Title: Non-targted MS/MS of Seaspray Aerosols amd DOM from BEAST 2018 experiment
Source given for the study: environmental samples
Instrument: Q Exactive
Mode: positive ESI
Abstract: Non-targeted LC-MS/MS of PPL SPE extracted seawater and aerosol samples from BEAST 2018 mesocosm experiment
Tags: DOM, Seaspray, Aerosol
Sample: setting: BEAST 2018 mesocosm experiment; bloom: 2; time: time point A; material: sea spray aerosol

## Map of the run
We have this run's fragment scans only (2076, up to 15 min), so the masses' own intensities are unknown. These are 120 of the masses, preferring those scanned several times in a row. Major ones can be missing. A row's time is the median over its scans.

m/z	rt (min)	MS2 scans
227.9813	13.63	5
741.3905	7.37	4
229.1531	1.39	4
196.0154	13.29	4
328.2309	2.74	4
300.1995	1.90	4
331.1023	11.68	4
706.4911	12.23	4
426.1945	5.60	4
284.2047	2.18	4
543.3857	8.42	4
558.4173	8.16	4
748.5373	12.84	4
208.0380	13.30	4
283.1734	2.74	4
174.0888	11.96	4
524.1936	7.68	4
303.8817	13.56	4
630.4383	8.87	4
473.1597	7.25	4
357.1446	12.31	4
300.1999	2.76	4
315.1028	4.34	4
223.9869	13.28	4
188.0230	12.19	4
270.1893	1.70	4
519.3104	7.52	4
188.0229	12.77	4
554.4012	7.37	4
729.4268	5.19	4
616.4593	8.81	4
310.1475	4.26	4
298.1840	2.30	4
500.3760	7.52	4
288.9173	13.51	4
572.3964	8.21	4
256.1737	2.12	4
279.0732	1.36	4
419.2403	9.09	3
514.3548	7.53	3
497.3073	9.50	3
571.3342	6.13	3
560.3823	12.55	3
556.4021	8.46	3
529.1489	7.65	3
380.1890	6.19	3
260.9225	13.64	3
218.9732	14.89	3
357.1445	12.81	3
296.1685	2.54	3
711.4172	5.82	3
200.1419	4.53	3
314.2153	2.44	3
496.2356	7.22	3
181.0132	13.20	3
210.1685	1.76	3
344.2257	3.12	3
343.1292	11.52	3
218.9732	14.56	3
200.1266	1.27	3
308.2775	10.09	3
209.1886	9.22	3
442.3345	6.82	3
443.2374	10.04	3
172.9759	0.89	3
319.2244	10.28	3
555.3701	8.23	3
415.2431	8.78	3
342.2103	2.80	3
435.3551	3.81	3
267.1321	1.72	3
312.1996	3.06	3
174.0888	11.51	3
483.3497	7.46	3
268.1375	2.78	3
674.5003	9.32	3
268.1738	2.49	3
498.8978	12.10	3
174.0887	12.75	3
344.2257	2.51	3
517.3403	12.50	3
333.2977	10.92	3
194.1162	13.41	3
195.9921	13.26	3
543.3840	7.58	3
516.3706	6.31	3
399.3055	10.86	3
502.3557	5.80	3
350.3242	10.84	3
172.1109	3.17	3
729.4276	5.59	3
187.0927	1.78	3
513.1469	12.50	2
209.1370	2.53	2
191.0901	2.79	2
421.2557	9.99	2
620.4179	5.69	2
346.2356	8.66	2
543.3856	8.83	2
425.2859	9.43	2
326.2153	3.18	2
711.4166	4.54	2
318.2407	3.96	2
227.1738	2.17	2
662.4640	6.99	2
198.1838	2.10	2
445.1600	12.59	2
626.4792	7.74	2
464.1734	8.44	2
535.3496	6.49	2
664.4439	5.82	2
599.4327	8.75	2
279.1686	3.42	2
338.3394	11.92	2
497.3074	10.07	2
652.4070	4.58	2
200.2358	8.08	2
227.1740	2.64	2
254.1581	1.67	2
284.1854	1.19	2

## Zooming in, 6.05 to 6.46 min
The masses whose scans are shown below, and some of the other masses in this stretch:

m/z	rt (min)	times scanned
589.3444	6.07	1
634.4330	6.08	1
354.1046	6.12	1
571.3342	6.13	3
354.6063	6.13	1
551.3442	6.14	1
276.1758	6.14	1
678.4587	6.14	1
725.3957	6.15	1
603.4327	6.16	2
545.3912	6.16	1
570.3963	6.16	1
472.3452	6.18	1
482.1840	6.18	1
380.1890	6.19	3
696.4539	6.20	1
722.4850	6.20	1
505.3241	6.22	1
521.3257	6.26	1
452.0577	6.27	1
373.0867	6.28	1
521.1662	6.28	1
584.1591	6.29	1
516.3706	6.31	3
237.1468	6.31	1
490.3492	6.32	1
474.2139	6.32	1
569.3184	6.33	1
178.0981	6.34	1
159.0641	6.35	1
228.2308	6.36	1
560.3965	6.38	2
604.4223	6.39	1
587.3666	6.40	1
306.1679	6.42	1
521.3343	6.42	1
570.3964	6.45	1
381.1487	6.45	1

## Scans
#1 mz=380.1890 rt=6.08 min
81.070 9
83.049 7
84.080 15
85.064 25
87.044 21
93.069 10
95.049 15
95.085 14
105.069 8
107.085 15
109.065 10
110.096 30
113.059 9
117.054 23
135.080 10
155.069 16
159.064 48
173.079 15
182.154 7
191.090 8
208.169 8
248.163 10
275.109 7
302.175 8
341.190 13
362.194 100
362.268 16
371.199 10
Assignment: Low-mass fragments fit 159.064 C7H11O4+, 117.054 C5H9O3+, 110.096 C7H12N+, 87.044 C4H7O2+, 85.064 C5H9O+. No confident formula. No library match.

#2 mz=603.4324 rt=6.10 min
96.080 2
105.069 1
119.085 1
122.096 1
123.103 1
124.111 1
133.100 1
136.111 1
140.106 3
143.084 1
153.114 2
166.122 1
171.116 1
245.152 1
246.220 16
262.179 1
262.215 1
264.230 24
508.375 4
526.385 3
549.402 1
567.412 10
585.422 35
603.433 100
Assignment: Assigned product ions: 585.422 C35H57N2O5+, 264.230 C17H30NO+, 246.220 C17H28N+. Ion formula C35H59N2O6+; adduct and structure open. (p = 0.98)

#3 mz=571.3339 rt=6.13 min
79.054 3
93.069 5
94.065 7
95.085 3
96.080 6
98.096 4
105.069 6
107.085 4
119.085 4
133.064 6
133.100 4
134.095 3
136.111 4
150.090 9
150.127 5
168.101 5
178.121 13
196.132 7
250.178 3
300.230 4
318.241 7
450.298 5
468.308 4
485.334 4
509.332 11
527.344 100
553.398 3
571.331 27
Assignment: Fragment formulas: 527.344 C31H47N2O5+, 178.121 C11H16NO+, 150.090 C9H12NO+, 94.065 C6H8N+. Likely formula C32H46N2O7 ([M+H]+, ion C32H47N2O7+). (p = 0.90)

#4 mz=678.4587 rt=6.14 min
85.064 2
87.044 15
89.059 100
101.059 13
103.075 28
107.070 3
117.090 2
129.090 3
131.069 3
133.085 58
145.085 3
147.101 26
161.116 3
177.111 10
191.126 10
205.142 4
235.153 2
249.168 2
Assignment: Fragment formulas: 147.101 C7H15O3+, 133.085 C6H13O3+, 103.075 C5H11O2+, 101.059 C5H9O2+, 89.059 C4H9O2+, 87.044 C4H7O2+. Likely formula C31H64O14 ([M+NH4]+, ion C31H68NO14+). (p = 0.93)

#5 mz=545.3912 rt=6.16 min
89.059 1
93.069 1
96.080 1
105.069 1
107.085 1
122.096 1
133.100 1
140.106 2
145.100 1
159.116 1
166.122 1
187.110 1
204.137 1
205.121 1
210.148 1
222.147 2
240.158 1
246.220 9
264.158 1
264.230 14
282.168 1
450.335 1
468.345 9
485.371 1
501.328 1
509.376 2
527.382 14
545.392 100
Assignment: Peaks explained: 527.382 C32H51N2O4+, 264.230 C17H30NO+, 246.220 C17H28N+. Ion formula C32H53N2O5+; adduct and structure open. (p = 0.99)

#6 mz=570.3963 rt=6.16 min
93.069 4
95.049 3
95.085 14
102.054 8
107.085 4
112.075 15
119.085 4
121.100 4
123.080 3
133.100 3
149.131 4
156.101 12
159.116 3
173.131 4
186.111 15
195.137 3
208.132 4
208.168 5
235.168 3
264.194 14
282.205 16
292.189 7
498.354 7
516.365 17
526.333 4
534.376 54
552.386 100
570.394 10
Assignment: Fragment formulas: 552.386 C31H54NO7+, 534.376 C31H52NO6+. Likely formula C31H55NO8 ([M+H]+, ion C31H56NO8+). (p = 0.82)

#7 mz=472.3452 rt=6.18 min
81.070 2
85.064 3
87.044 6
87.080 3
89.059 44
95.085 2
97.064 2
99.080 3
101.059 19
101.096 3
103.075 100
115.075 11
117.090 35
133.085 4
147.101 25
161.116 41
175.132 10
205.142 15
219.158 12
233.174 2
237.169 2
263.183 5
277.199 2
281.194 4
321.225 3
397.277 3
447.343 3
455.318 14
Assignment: Fragment formulas: 103.075 C5H11O2+, 89.059 C4H9O2+. Likely formula C22H46O9 ([M+NH4]+, ion C22H50NO9+). (p = 0.94)

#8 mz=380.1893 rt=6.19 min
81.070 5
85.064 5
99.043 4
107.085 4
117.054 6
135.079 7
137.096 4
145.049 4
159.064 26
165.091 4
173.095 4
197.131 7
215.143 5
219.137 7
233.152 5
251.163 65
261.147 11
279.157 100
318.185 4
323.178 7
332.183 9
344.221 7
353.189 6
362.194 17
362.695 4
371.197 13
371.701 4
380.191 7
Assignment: Low-mass fragments fit 159.064 C7H11O4+, 135.079 C9H11O+, 117.054 C5H9O3+, 85.064 C5H9O+. No confident formula. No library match.

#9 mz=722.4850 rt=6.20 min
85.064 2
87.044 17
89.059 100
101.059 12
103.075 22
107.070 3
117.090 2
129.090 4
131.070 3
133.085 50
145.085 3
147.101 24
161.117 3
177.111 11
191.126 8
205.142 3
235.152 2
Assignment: Low-mass fragments fit 147.101 C7H15O3+, 133.085 C6H13O3+, 103.075 C5H11O2+, 89.059 C4H9O2+, 87.044 C4H7O2+. No confident formula. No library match.

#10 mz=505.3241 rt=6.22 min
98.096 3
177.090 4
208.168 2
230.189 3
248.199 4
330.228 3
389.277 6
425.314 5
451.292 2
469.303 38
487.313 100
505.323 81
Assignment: Fragment formulas: 487.313 C28H43N2O5+, 469.303 C28H41N2O4+, 425.314 C27H41N2O2+, 389.277 C23H37N2O3+. Ion formula C28H45N2O6+; adduct and structure open. (p = 0.97)

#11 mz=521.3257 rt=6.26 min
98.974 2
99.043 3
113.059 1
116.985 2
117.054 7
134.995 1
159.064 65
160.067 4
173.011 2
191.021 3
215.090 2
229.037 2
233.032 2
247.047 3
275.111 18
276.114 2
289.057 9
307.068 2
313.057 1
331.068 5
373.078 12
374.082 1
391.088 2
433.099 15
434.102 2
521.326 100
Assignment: Likely formula C24H50O10 ([M+Na]+, ion C24H50NaO10+). Another ion of the same compound would help confirm this. (p = 0.92)

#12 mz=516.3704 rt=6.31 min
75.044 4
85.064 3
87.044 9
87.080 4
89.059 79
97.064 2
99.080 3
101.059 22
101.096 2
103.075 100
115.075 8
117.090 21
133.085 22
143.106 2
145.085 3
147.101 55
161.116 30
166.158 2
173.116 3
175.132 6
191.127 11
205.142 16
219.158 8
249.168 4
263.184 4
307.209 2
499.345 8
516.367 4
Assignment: Elutes with scan 11, and the two masses fit one molecule, C24H50O10, as [M+Na]+ there and [M+NH4]+ here. The ion is then C24H54NO10+.

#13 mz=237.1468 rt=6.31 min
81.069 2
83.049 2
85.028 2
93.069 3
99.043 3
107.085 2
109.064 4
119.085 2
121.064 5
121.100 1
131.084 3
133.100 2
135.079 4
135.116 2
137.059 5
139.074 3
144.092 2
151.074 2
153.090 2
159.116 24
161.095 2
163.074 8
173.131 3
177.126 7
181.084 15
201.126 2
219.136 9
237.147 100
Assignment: Assigned ions: 219.136 C14H19O2+, 181.084 C10H13O3+, 163.074 C10H11O2+, 159.116 C12H15+. Ion formula C14H21O3+; adduct and structure open. (p = 1.00)

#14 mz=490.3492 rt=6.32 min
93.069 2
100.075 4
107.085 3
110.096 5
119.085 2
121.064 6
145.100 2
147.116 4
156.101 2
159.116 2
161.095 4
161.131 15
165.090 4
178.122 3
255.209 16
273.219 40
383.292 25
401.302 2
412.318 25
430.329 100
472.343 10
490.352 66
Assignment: Assigned ions: 430.329 C27H44NO3+, 273.219 C19H29O+. Likely formula C29H47NO5 ([M+H]+, ion C29H48NO5+). (p = 0.92).
Candidates for C29H47NO5 [M+H]+, with the chance of each: CC(=O)OC1CC(CO)CNC12OC1CC3C4CCC5CC(O)CCC5(C)C4CCC3(C)C1C2C (in silico) (0.17) | other (0.83)

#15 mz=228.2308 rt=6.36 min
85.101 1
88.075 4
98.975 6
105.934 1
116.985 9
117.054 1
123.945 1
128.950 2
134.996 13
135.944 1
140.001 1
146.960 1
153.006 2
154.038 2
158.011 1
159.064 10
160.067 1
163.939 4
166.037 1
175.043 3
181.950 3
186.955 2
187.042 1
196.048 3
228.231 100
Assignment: Best ion formula, uncertain: C14H30NO+. This spectrum alone may not be enough to confirm it.

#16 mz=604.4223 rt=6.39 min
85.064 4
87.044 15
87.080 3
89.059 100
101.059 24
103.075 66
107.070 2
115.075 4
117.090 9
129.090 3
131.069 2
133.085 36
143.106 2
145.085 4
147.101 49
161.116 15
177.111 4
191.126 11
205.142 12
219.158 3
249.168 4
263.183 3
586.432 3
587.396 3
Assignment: Fragments: 147.101 C7H15O3+, 103.075 C5H11O2+, 89.059 C4H9O2+. Likely formula C28H58O12 ([M+NH4]+, ion C28H62NO12+). (p = 0.94)

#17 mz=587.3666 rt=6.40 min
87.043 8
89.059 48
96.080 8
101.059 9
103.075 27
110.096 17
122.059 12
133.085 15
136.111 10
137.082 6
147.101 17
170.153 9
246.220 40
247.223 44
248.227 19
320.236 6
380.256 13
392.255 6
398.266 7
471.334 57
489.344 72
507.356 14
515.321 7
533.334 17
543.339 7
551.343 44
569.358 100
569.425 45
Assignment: Low-mass fragments fit 147.101 C7H15O3+, 133.085 C6H13O3+, 110.096 C7H12N+, 103.075 C5H11O2+, 89.059 C4H9O2+. No confident formula. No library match.

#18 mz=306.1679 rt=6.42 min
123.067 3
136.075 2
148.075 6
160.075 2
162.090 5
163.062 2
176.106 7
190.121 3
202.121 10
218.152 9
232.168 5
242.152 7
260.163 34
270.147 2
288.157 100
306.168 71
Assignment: Fragments: 288.157 C17H22NO3+, 260.163 C16H22NO2+, 242.152 C16H20NO+, 218.152 C14H20NO+, 202.121 C13H16NO+, 176.106 C11H14NO+. Likely formula C17H23NO4 ([M+H]+, ion C17H24NO4+). (p = 0.85)

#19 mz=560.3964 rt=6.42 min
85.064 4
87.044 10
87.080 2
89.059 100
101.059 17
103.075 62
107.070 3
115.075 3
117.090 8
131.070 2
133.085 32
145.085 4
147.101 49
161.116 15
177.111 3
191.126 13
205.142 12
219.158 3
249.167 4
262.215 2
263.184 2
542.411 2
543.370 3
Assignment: Assigned ions: 103.075 C5H11O2+, 89.059 C4H9O2+. Likely formula C26H54O11 ([M+NH4]+, ion C26H58NO11+). (p = 0.97)

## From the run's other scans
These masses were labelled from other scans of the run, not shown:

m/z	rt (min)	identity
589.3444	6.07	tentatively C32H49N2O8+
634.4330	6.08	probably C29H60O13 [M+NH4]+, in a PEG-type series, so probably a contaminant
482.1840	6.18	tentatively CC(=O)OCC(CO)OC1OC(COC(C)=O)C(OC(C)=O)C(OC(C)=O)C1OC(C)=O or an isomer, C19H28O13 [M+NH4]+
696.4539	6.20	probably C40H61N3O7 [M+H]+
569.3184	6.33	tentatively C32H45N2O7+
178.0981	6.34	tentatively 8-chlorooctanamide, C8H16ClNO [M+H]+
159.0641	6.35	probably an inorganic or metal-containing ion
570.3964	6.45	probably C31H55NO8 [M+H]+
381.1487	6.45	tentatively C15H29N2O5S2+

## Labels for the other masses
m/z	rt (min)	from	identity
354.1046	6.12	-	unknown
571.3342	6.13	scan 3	probably C32H46N2O7 [M+H]+
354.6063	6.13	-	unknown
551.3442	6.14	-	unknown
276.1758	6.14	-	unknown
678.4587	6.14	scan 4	probably C31H64O14 [M+NH4]+, in a PEG-type series, so probably a contaminant
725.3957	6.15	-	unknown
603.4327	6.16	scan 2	C35H59N2O6+
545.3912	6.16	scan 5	C32H53N2O5+
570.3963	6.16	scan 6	probably C31H55NO8 [M+H]+
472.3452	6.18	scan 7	probably C22H46O9 [M+NH4]+, in a PEG-type series, so probably a contaminant
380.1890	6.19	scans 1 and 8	unknown
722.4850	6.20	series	probably a PEG-type polymer or detergent, in a series with steps of C2H4O
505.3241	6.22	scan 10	C28H45N2O6+
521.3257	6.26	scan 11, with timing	probably [M+Na]+ of the molecule that gives 516.3706 (C24H50O10), in a PEG-type series, so probably a contaminant
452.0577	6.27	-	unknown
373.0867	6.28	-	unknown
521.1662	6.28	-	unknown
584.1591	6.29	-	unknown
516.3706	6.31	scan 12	probably C24H50O10 [M+NH4]+, in a PEG-type series, so probably a contaminant
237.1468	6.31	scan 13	C14H21O3+
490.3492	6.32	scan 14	probably C29H47NO5 [M+H]+
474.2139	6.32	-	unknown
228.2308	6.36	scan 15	tentatively C14H30NO+
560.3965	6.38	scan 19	probably C26H54O11 [M+NH4]+, in a PEG-type series, so probably a contaminant
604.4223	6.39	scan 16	probably C28H58O12 [M+NH4]+, in a PEG-type series, so probably a contaminant
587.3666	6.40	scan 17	unknown
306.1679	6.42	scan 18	probably C17H23NO4 [M+H]+
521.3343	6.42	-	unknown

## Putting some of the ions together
- At 6.31 min, 2 masses probably come from one molecule, C24H50O10, in a PEG-type series, so probably a contaminant: 516.3706 [M+NH4]+ and 521.3257 [M+Na]+.